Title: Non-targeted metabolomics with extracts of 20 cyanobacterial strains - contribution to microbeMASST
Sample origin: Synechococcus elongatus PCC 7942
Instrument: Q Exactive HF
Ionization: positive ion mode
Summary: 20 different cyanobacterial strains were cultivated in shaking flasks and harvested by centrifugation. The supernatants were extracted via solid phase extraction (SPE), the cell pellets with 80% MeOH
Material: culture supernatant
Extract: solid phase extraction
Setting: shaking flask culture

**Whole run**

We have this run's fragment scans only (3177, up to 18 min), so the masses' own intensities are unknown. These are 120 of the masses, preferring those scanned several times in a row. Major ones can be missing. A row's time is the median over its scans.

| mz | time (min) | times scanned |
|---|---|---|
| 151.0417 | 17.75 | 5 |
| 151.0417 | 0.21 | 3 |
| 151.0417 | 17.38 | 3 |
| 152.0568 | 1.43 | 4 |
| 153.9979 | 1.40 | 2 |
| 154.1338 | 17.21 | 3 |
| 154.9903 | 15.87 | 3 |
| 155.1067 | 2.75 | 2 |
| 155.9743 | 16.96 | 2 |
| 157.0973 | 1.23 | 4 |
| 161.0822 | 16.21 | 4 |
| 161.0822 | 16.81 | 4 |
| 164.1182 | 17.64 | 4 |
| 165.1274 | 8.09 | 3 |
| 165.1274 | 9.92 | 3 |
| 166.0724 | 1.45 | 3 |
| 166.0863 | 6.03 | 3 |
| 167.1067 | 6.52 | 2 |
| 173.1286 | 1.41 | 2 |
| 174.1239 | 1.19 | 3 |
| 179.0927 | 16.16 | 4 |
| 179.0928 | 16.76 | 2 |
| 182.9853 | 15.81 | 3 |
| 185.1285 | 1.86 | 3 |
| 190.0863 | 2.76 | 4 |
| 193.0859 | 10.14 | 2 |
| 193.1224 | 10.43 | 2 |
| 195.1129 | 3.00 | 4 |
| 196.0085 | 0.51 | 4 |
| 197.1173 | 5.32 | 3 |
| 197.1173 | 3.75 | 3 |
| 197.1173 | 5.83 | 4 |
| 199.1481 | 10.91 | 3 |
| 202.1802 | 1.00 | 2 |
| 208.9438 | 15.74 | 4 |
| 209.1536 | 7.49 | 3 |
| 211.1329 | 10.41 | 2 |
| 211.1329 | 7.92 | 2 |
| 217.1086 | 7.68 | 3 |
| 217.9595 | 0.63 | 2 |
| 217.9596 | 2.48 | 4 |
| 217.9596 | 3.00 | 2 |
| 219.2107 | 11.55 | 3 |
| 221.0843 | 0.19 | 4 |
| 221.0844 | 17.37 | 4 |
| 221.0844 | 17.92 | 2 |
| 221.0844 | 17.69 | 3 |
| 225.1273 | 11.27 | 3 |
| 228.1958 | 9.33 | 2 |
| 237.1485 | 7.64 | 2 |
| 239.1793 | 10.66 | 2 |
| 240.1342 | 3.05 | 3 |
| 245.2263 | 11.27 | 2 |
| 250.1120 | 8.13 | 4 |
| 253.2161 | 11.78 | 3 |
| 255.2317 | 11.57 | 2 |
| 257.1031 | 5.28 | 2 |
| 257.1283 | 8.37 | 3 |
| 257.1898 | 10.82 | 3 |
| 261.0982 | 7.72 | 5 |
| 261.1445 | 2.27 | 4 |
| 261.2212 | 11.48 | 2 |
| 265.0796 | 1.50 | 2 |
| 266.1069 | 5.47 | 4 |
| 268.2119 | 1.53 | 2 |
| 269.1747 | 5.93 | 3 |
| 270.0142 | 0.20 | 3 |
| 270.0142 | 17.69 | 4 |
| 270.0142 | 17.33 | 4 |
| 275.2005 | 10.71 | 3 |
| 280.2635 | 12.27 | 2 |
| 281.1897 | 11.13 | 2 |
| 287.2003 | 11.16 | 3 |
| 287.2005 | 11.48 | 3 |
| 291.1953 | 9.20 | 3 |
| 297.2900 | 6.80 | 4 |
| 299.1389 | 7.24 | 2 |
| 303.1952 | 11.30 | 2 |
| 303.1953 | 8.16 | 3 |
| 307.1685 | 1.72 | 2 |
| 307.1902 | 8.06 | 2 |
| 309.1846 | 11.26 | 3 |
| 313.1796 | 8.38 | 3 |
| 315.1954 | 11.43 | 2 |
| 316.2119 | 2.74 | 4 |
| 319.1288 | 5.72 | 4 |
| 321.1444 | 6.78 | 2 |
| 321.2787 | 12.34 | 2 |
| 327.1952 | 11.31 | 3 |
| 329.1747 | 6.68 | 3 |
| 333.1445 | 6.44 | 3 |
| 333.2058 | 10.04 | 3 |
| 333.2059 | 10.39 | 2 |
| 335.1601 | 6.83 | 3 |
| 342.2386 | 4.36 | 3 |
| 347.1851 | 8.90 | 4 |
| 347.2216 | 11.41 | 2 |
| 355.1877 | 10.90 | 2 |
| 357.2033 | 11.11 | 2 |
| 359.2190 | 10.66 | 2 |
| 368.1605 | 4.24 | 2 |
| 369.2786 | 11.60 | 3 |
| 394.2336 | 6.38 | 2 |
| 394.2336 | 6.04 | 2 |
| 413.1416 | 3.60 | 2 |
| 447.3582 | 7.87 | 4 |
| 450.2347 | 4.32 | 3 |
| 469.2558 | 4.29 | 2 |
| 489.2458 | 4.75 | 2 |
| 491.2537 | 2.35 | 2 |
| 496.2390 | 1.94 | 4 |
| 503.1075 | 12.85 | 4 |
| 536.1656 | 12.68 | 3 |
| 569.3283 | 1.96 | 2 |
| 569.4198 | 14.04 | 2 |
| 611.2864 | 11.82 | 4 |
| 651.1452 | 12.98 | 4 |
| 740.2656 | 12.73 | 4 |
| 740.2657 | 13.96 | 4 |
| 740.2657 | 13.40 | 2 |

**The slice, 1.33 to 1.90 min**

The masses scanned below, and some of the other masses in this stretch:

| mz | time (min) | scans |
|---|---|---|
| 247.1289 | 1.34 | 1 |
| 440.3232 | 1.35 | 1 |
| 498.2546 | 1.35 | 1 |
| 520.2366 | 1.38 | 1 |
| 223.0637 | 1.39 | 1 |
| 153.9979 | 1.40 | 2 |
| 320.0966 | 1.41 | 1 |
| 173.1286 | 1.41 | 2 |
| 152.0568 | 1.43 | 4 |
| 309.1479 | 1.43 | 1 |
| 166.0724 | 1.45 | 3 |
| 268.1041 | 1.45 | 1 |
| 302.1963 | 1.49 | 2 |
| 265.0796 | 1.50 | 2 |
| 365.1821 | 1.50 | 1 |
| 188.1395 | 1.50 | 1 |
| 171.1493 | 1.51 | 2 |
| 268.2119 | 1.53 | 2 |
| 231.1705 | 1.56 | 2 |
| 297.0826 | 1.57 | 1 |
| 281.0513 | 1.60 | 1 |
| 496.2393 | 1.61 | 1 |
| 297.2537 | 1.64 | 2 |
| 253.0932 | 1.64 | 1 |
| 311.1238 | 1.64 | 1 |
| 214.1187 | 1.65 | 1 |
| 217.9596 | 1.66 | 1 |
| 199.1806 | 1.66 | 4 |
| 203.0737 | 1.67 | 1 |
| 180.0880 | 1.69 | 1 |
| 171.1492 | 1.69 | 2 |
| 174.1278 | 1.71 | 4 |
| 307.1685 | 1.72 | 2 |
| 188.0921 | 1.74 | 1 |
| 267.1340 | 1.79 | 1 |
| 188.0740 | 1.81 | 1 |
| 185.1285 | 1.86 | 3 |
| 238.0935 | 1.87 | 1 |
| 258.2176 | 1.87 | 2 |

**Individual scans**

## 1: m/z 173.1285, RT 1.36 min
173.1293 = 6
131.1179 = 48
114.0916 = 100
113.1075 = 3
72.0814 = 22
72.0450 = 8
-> [M+H]+ of N-(4-acetamidobutyl)acetamide (C8H16N2O2); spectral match. N(CCCCNC(C)=O)C(C)=O.
Assigned peaks: 72.0450 C3H6NO+ | 72.0814 C4H10N+ | 113.1075 C6H13N2+ loss of C2H4O2 | 114.0916 C6H12NO+ from *CCCCNC(C)=O | 131.1179 C6H15N2O+ loss of C2H2O | 173.1293 precursor

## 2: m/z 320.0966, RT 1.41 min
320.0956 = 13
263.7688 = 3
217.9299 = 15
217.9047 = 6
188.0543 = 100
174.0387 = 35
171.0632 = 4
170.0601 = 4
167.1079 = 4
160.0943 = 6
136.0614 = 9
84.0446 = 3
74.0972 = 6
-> Likely formula C11H15N5O5 ([M+Na]+, ion C11H15N5NaO5+). This ion alone may not settle the call.
Assigned peaks: 74.0972 C4H12N+ | 171.0632 C6H12NaO4+ | 174.0387 C5H5N5NaO+ | 188.0543 C6H7N5NaO+ | 320.0956 precursor

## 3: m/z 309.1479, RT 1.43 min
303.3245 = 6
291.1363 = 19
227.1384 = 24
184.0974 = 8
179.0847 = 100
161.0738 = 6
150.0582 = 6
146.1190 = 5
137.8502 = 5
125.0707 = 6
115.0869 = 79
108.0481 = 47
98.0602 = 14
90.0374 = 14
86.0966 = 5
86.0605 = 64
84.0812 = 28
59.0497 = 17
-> Likely formula C12H24N2O5S ([M+H]+, ion C12H25N2O5S+). Class: Carboxylic acids and derivatives.
Assigned peaks: 59.0497 C3H7O+ | 84.0812 C5H10N+ | 86.0605 C4H8NO+ | 86.0966 C5H12N+ | 90.0374 C3H8NS+ | 98.0602 C5H8NO+ | 108.0481 C3H10NOS+ | 115.0869 C5H11N2O+ | 125.0707 C6H9N2O+ | 150.0582 C5H12NO2S+ | 161.0738 C6H13N2OS+ | 179.0847 C6H15N2O2S+ | 184.0974 C9H14NO3+

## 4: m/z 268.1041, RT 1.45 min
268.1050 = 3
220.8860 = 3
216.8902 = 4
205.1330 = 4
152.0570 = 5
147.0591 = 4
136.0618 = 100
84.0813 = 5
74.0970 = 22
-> Likely formula C10H13N5O4 ([M+H]+, ion C10H14N5O4+).
Ranked candidates for C10H13N5O4 [M+H]+: 2-(hydroxymethyl)-5-(2-imino-1H-purin-9-yl)oxolane-3,4-diol, N=c1nc2c(c[nH]1)ncn2C1OC(CO)C(O)C1O 13% | Adenosine, Nc1ncnc2c1ncn2C1OC(CO)C(O)C1O 6% | 2-(6-aminopurin-9-yl)oxane-3,4,5-triol, Nc1ncnc2c1ncn2C1OCC(O)C(O)C1O 4% | not listed 77%
Assigned peaks: 84.0813 C5H10N+ | 136.0618 C5H6N5+ | 152.0570 C5H6N5O+ | 268.1050 precursor

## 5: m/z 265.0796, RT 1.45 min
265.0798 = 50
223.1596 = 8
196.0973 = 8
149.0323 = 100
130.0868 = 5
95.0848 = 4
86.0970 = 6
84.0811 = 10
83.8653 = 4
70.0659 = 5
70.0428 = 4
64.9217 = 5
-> [M+Na]+ of C10H14N2O5; probably Thymidine, Cc1cn(C2CC(O)C(CO)O2)c(=O)[nH]c1=O or a near isomer. Class: Pyrimidine nucleosides.
Ranked candidates for C10H14N2O5 [M+Na]+: Thymidine, Cc1cn(C2CC(O)C(CO)O2)c(=O)[nH]c1=O 47% | Cc1cn(C2OCC(O)C2CO)c(=O)nc1O 4% | not listed 49%
Assigned peaks: 70.0659 C4H8N+ | 84.0811 C5H10N+ | 86.0970 C5H12N+ | 95.0848 C7H11+ | 130.0868 C6H12NO2+ | 149.0323 C5H6N2NaO2+ | 196.0973 C10H14NO3+ loss of NNaO2 | 265.0798 precursor

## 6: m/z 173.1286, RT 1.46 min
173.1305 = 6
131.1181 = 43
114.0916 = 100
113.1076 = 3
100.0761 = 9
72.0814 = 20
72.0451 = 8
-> Neutral formula C8H16N2O2 ([M+H]+); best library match N-(4-acetamidobutyl)acetamide, SMILES CC(=O)NCCCCNC(C)=O. Belongs to Carboxylic acids and derivatives.
Assigned peaks: 72.0451 C3H6NO+ | 72.0814 C4H10N+ | 113.1076 C6H13N2+ loss of C2H4O2 | 114.0916 C6H12NO+ from *CCCCNC(C)=O | 131.1181 C6H15N2O+ loss of C2H2O | 173.1305 precursor

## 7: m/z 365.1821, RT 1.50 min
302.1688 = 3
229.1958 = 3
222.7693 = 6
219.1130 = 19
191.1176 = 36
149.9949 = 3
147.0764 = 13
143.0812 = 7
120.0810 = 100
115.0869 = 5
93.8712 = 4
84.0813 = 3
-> Best ion formula, uncertain: C17H25N4O5+.
Ranked candidates for C17H24N4O5 [M+H]+: Phe-Ala-Gln, CC(NC(=O)C(N)Cc1ccccc1)C(=O)NC(CCC(N)=O)C(=O)O 29% | Ala-Phe-Gln, CC(N)C(=O)NC(Cc1ccccc1)C(=O)NC(CCC(N)=O)C(=O)O 6% | not listed 65%
Assigned peaks: 115.0869 C5H11N2O+ | 120.0810 C8H10N+ | 143.0812 C6H11N2O2+ | 147.0764 C5H11N2O3+ | 191.1176 C11H15N2O+ | 219.1130 C12H15N2O2+

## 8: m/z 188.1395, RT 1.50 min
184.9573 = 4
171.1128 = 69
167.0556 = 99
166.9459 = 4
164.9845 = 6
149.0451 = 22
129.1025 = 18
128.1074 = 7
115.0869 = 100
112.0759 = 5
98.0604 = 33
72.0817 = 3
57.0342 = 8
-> Composition C8H18N3O2+; not identified further.
Assigned peaks: 57.0342 C3H5O+ | 98.0604 C5H8NO+ loss of C3H10N2O | 112.0759 C6H10NO+ loss of C2H8N2O | 115.0869 C5H11N2O+ loss of C3H7NO | 128.1074 C7H14NO+ loss of CH4N2O | 129.1025 C6H13N2O+ loss of C2H5NO | 171.1128 C8H15N2O2+ loss of NH3

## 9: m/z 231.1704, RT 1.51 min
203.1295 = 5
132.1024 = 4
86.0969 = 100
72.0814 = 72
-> Tentatively ValylIsoleucine, CCC(C)C(NC(=O)C(N)C(C)C)C(=O)O or a related isomer (C11H22N2O3, [M+H]+). Class: Carboxylic acids and derivatives.
Assigned peaks: 72.0814 C4H10N+ | 86.0969 C5H12N+ | 132.1024 C6H14NO2+ loss of C5H9NO

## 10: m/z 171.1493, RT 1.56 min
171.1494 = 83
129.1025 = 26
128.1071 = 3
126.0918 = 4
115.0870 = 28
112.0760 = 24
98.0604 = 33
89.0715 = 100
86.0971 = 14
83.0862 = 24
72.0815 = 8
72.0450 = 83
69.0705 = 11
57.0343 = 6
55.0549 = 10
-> Likely formula C9H18N2O ([M+H]+, ion C9H19N2O+).
Ranked candidates for C9H18N2O [M+H]+: 3-Cyclohexyl-1,1-dimethylurea, CN(C)C(=O)NC1CCCCC1 27% | N-(4-aminobutyl)-3-methylbut-2-enamide, CC(C)=CC(=O)NCCCCN 7% | not listed 66%
Assigned peaks: 55.0549 C4H7+ | 57.0343 C3H5O+ | 69.0705 C5H9+ | 72.0450 C3H6NO+ loss of C6H13N | 72.0815 C4H10N+ loss of C5H9NO | 83.0862 C6H11+ loss of C3H8N2O | 86.0971 C5H12N+ loss of C4H7NO | 89.0715 C3H9N2O+ loss of C6H10 | 98.0604 C5H8NO+ loss of C4H11N | 112.0760 C6H10NO+ loss of C3H9N | 115.0870 C5H11N2O+ loss of C4H8 | 129.1025 C6H13N2O+ loss of C3H6 | 171.1494 precursor

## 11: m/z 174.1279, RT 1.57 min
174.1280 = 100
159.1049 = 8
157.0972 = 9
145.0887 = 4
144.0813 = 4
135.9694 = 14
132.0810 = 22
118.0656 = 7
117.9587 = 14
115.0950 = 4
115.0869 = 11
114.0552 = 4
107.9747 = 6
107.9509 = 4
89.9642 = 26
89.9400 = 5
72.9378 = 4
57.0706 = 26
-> Tentatively 2,2,4-Trimethyl-1,2-dihydroquinoline, CC1=CC(C)(C)Nc2ccccc21 (C12H15N, [M+H]+).

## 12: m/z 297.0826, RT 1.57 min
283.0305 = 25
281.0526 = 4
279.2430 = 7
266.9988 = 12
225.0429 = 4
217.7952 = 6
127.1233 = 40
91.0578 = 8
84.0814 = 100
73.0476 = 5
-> Low-mass fragments fit 84.0814 C5H10N+. Often a marker: 84.0814 (lysine or pipecolate immonium); isomers are possible.

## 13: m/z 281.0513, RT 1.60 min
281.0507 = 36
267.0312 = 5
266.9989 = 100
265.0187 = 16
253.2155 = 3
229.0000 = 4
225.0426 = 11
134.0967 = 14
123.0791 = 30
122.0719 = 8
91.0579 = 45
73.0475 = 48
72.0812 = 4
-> Reads as siloxane background ion.

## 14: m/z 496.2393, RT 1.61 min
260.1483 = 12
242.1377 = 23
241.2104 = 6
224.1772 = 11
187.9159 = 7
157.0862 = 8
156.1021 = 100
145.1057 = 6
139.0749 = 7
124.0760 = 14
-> Best ion formula, uncertain: C21H38NO12+. Class: Organooxygen compounds.
Assigned peaks: 124.0760 C7H10NO+ | 139.0749 C8H11O2+ | 156.1021 C8H14NO2+ | 157.0862 C8H13O3+

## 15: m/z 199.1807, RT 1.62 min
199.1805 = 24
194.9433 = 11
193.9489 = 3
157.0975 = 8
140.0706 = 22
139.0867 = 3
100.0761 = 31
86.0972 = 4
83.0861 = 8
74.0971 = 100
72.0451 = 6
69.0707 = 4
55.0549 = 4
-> Likely formula C11H22N2O ([M+H]+, ion C11H23N2O+). Class: Organic carbonic acids and derivatives.
Ranked candidates for C11H22N2O [M+H]+: 3-cyclohexyl-1,1-diethylurea, CCN(CC)C(=O)NC1CCCCC1 20% | not listed 80%
Assigned peaks: 72.0451 C3H6NO+ | 74.0971 C4H12N+ | 83.0861 C6H11+ | 100.0761 C5H10NO+ loss of C6H13N | 199.1805 precursor

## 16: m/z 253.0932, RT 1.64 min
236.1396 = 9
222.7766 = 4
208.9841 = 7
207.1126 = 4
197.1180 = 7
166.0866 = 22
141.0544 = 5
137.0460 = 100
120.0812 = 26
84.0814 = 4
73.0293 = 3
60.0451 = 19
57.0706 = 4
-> Best ion formula, uncertain: C10H13N4O4+. The call may need more than this one scan.
Assigned peaks: 57.0706 C4H9+ | 60.0451 C2H6NO+ | 84.0814 C5H10N+ | 120.0812 C8H10N+ | 137.0460 C5H5N4O+ | 141.0544 C7H9O3+ | 166.0866 C9H12NO2+ loss of CHN3O2

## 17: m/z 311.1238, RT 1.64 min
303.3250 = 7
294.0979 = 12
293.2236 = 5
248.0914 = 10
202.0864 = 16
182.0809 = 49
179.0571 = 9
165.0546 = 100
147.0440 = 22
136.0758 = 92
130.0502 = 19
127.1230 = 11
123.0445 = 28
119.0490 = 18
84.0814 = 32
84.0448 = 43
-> Putatively Glutamyltyrosine (C14H18N2O6, [M+H]+): NC(CCC(=O)NC(Cc1ccc(O)cc1)C(=O)O)C(=O)O.
Assigned peaks: 84.0448 C4H6NO+ | 119.0490 C8H7O+ | 123.0445 C7H7O2+ | 130.0502 C5H8NO3+ from *C(=O)CCC(N)C(=O)O | 136.0758 C8H10NO+ tyrosine immonium | 147.0440 C9H7O2+ | 165.0546 C9H9O3+ from *C(Cc1ccc(O)cc1)C(=O)O | 182.0809 C9H12NO3+ from *NC(Cc1ccc(O)cc1)C(=O)O | 202.0864 C12H12NO2+ | 248.0914 C13H14NO4+ loss of CH5NO2 | 294.0979 C14H16NO6+ loss of NH3

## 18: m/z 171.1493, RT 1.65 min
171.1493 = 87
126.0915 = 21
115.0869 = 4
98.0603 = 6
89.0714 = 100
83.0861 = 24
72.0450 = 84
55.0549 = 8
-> Likely formula C9H18N2O ([M+H]+, ion C9H19N2O+).
Ranked candidates for C9H18N2O [M+H]+: 3-Cyclohexyl-1,1-dimethylurea, CN(C)C(=O)NC1CCCCC1 37% | not listed 63%
Assigned peaks: 55.0549 C4H7+ | 72.0450 C3H6NO+ loss of C6H13N | 83.0861 C6H11+ loss of C3H8N2O | 89.0714 C3H9N2O+ loss of C6H10 | 98.0603 C5H8NO+ loss of C4H11N | 126.0915 C7H12NO+ loss of C2H7N | 171.1493 precursor

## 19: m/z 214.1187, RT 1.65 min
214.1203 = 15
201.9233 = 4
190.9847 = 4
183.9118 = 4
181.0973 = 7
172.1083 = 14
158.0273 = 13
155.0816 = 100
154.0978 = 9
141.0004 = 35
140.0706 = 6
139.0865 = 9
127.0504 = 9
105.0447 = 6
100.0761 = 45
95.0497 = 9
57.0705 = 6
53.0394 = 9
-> Likely formula C9H15N3O3 ([M+H]+, ion C9H16N3O3+).
Assigned peaks: 53.0394 C4H5+ | 57.0705 C4H9+ | 95.0497 C6H7O+ | 100.0761 C5H10NO+ | 105.0447 C6H5N2+ | 127.0504 C5H7N2O2+ loss of C4H9NO | 139.0865 C7H11N2O+ loss of C2H5NO2 | 140.0706 C7H10NO2+ loss of C2H6N2O | 154.0978 C7H12N3O+ loss of C2H4O2 | 155.0816 C7H11N2O2+ loss of C2H5NO | 172.1083 C7H14N3O2+ loss of C2H2O | 214.1203 precursor

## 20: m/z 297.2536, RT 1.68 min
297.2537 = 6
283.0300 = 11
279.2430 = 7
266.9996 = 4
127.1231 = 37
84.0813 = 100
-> Likely formula C17H32N2O2 ([M+H]+, ion C17H33N2O2+).
Assigned peaks: 84.0813 C5H10N+ | 127.1231 C7H15N2+ | 279.2430 C17H31N2O+ loss of H2O | 297.2537 precursor

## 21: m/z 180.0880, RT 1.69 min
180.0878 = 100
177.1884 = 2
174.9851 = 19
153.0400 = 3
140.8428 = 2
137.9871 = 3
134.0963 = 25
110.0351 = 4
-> Best ion formula, uncertain: C7H10N5O+. The call may need more than this one scan.

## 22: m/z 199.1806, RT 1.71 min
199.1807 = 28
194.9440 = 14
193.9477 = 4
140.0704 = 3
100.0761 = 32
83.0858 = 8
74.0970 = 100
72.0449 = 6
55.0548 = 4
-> Likely formula C11H22N2O ([M+H]+, ion C11H23N2O+). Class: Organic carbonic acids and derivatives.
Ranked candidates for C11H22N2O [M+H]+: 3-cyclohexyl-1,1-diethylurea, CCN(CC)C(=O)NC1CCCCC1 20% | not listed 80%
Assigned peaks: 72.0449 C3H6NO+ | 74.0970 C4H12N+ | 83.0858 C6H11+ | 100.0761 C5H10NO+ loss of C6H13N | 199.1807 precursor

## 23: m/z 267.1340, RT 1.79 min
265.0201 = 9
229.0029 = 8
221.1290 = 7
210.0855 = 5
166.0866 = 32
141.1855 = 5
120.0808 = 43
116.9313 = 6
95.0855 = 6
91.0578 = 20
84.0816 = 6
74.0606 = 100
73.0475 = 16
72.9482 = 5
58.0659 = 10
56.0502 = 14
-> [M+H]+ of C13H18N2O4; probably H-Thr-Phe-OH, CC(O)C(N)C(=O)NC(Cc1ccccc1)C(=O)O or a near isomer. Class: Carboxylic acids and derivatives.
Assigned peaks: 56.0502 C3H6N+ | 58.0659 C3H8N+ | 74.0606 C3H8NO+ | 84.0816 C5H10N+ | 95.0855 C7H11+ | 120.0808 C8H10N+ | 166.0866 C9H12NO2+ | 221.1290 C12H17N2O2+ loss of CH2O2

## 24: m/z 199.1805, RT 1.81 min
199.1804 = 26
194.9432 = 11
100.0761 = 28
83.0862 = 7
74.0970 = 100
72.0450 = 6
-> Likely formula C11H22N2O ([M+H]+, ion C11H23N2O+). Class: Organic carbonic acids and derivatives.
Ranked candidates for C11H22N2O [M+H]+: 3-cyclohexyl-1,1-diethylurea, CCN(CC)C(=O)NC1CCCCC1 20% | not listed 80%
Assigned peaks: 72.0450 C3H6NO+ | 74.0970 C4H12N+ | 83.0862 C6H11+ | 100.0761 C5H10NO+ loss of C6H13N | 199.1804 precursor

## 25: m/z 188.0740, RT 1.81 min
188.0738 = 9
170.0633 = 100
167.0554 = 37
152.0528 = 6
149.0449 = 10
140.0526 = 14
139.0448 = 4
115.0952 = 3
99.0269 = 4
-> Likely formula C8H13NO2S ([M+H]+, ion C8H14NO2S+).
Assigned peaks: 140.0526 C7H10NS+ loss of CH4O2 | 152.0528 C8H10NS+ loss of 2 H2O | 170.0633 C8H12NOS+ loss of H2O | 188.0738 precursor

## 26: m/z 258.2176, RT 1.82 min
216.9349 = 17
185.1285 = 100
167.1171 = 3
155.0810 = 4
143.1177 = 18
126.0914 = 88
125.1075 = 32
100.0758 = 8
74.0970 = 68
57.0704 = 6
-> Ranked ion formulas (unconfirmed): C13H28N3O2+ 0.73. The first would be C13H27N3O2 as [M+H]+. Under C13H28N3O2+: fragments: 185.1285 C9H17N2O2+, 143.1177 C7H15N2O+, 126.0914 C7H12NO+, 125.1075 C7H13N2+, 100.0758 C5H10NO+, 74.0970 C4H12N+, 57.0704 C4H9+.

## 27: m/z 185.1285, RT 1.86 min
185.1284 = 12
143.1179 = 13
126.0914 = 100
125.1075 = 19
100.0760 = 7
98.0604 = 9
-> [M+H]+ of C9H16N2O2, probably N-[3-(2-oxopyrrolidin-1-yl)propyl]acetamide, CC(=O)NCCCN1CCCC1=O. Class: Pyrrolidines.
Ranked candidates for C9H16N2O2 [M+H]+: N-[3-(2-oxopyrrolidin-1-yl)propyl]acetamide, CC(=O)NCCCN1CCCC1=O 77% | not listed 23%
Assigned peaks: 98.0604 C5H8NO+ loss of C4H9NO | 100.0760 C5H10NO+ loss of C4H7NO | 125.1075 C7H13N2+ loss of C2H4O2 | 126.0914 C7H12NO+ from *CCCN1CCCC1=O | 143.1179 C7H15N2O+ loss of C2H2O | 185.1284 precursor

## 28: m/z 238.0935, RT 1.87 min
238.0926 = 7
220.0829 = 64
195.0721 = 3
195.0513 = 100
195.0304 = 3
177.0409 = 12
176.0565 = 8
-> Likely formula C9H11N5O3 ([M+H]+, ion C9H12N5O3+).
Ranked candidates for C9H11N5O3 [M+H]+: Biopterin, CC(O)C(O)c1cnc2[nH]c(=N)nc(O)c2n1 49% | Primapterin, CC(O)C(O)c1cnc2c(=O)[nH]c(N)nc2n1 6% | 3-(2-amino-8-methyl-6-oxo-1H-purin-9-yl)propanoic acid, Cc1nc2c(=O)[nH]c(N)nc2n1CCC(=O)O 4% | not listed 41%
Assigned peaks: 176.0565 C7H6N5O+ loss of C2H6O2 | 177.0409 C7H5N4O2+ loss of C2H7NO | 195.0513 C7H7N4O3+ loss of C2H5N | 220.0829 C9H10N5O2+ loss of H2O | 238.0926 precursor

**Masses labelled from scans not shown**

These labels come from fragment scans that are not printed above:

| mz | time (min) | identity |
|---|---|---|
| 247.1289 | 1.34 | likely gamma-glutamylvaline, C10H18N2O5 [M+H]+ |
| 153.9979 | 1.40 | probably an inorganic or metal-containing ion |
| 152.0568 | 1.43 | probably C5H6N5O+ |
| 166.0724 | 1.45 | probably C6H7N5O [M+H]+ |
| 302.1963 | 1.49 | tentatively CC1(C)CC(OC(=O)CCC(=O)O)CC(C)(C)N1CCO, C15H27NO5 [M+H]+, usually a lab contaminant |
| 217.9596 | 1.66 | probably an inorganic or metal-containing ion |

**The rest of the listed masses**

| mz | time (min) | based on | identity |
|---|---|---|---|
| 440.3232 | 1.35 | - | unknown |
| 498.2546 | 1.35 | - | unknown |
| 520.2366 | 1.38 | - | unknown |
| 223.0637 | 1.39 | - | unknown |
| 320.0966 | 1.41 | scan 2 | probably C11H15N5O5 [M+Na]+ |
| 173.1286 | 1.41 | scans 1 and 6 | putatively N-(4-acetamidobutyl)acetamide, C8H16N2O2 [M+H]+ |
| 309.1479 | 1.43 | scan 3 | probably C12H24N2O5S [M+H]+ |
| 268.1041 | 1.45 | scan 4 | probably C10H13N5O4 [M+H]+ |
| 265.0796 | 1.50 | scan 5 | likely Thymidine or an isomer, C10H14N2O5 [M+Na]+ |
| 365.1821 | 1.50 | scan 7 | tentatively C17H25N4O5+ |
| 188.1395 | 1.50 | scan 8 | C8H18N3O2+ |
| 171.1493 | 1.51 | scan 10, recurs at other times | probably C9H18N2O [M+H]+ (perhaps background, or a peak's tail) |
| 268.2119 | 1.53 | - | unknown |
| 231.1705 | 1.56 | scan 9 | tentatively ValylIsoleucine or an isomer, C11H22N2O3 [M+H]+ |
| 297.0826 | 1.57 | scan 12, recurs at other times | unknown (perhaps background, or a peak's tail) |
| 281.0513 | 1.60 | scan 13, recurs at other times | probably a siloxane background ion (perhaps background, or a peak's tail) |
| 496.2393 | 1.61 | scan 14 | tentatively C21H38NO12+ |
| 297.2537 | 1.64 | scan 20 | probably C17H32N2O2 [M+H]+ |
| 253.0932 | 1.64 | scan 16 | tentatively C10H13N4O4+ |
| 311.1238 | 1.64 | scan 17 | putatively Glutamyltyrosine, C14H18N2O6 [M+H]+ |
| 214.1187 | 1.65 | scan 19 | probably C9H15N3O3 [M+H]+ |
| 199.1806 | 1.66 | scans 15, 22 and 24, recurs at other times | probably C11H22N2O [M+H]+ (perhaps background, or a peak's tail) |
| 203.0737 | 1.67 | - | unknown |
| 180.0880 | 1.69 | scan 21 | tentatively C7H10N5O+ |
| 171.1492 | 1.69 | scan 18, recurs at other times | probably C9H18N2O [M+H]+ (perhaps background, or a peak's tail) |
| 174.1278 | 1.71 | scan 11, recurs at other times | tentatively 2,2,4-Trimethyl-1,2-dihydroquinoline, C12H15N [M+H]+, usually a lab contaminant (perhaps background, or a peak's tail) |
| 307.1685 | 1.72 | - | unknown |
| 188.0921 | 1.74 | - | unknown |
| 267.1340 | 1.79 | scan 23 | likely H-Thr-Phe-OH or an isomer, C13H18N2O4 [M+H]+ |
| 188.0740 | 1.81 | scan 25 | probably C8H13NO2S [M+H]+ |
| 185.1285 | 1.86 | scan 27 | likely N-[3-(2-oxopyrrolidin-1-yl)propyl]acetamide, C9H16N2O2 [M+H]+ |
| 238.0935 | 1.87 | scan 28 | probably C9H11N5O3 [M+H]+ |
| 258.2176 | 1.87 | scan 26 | unknown |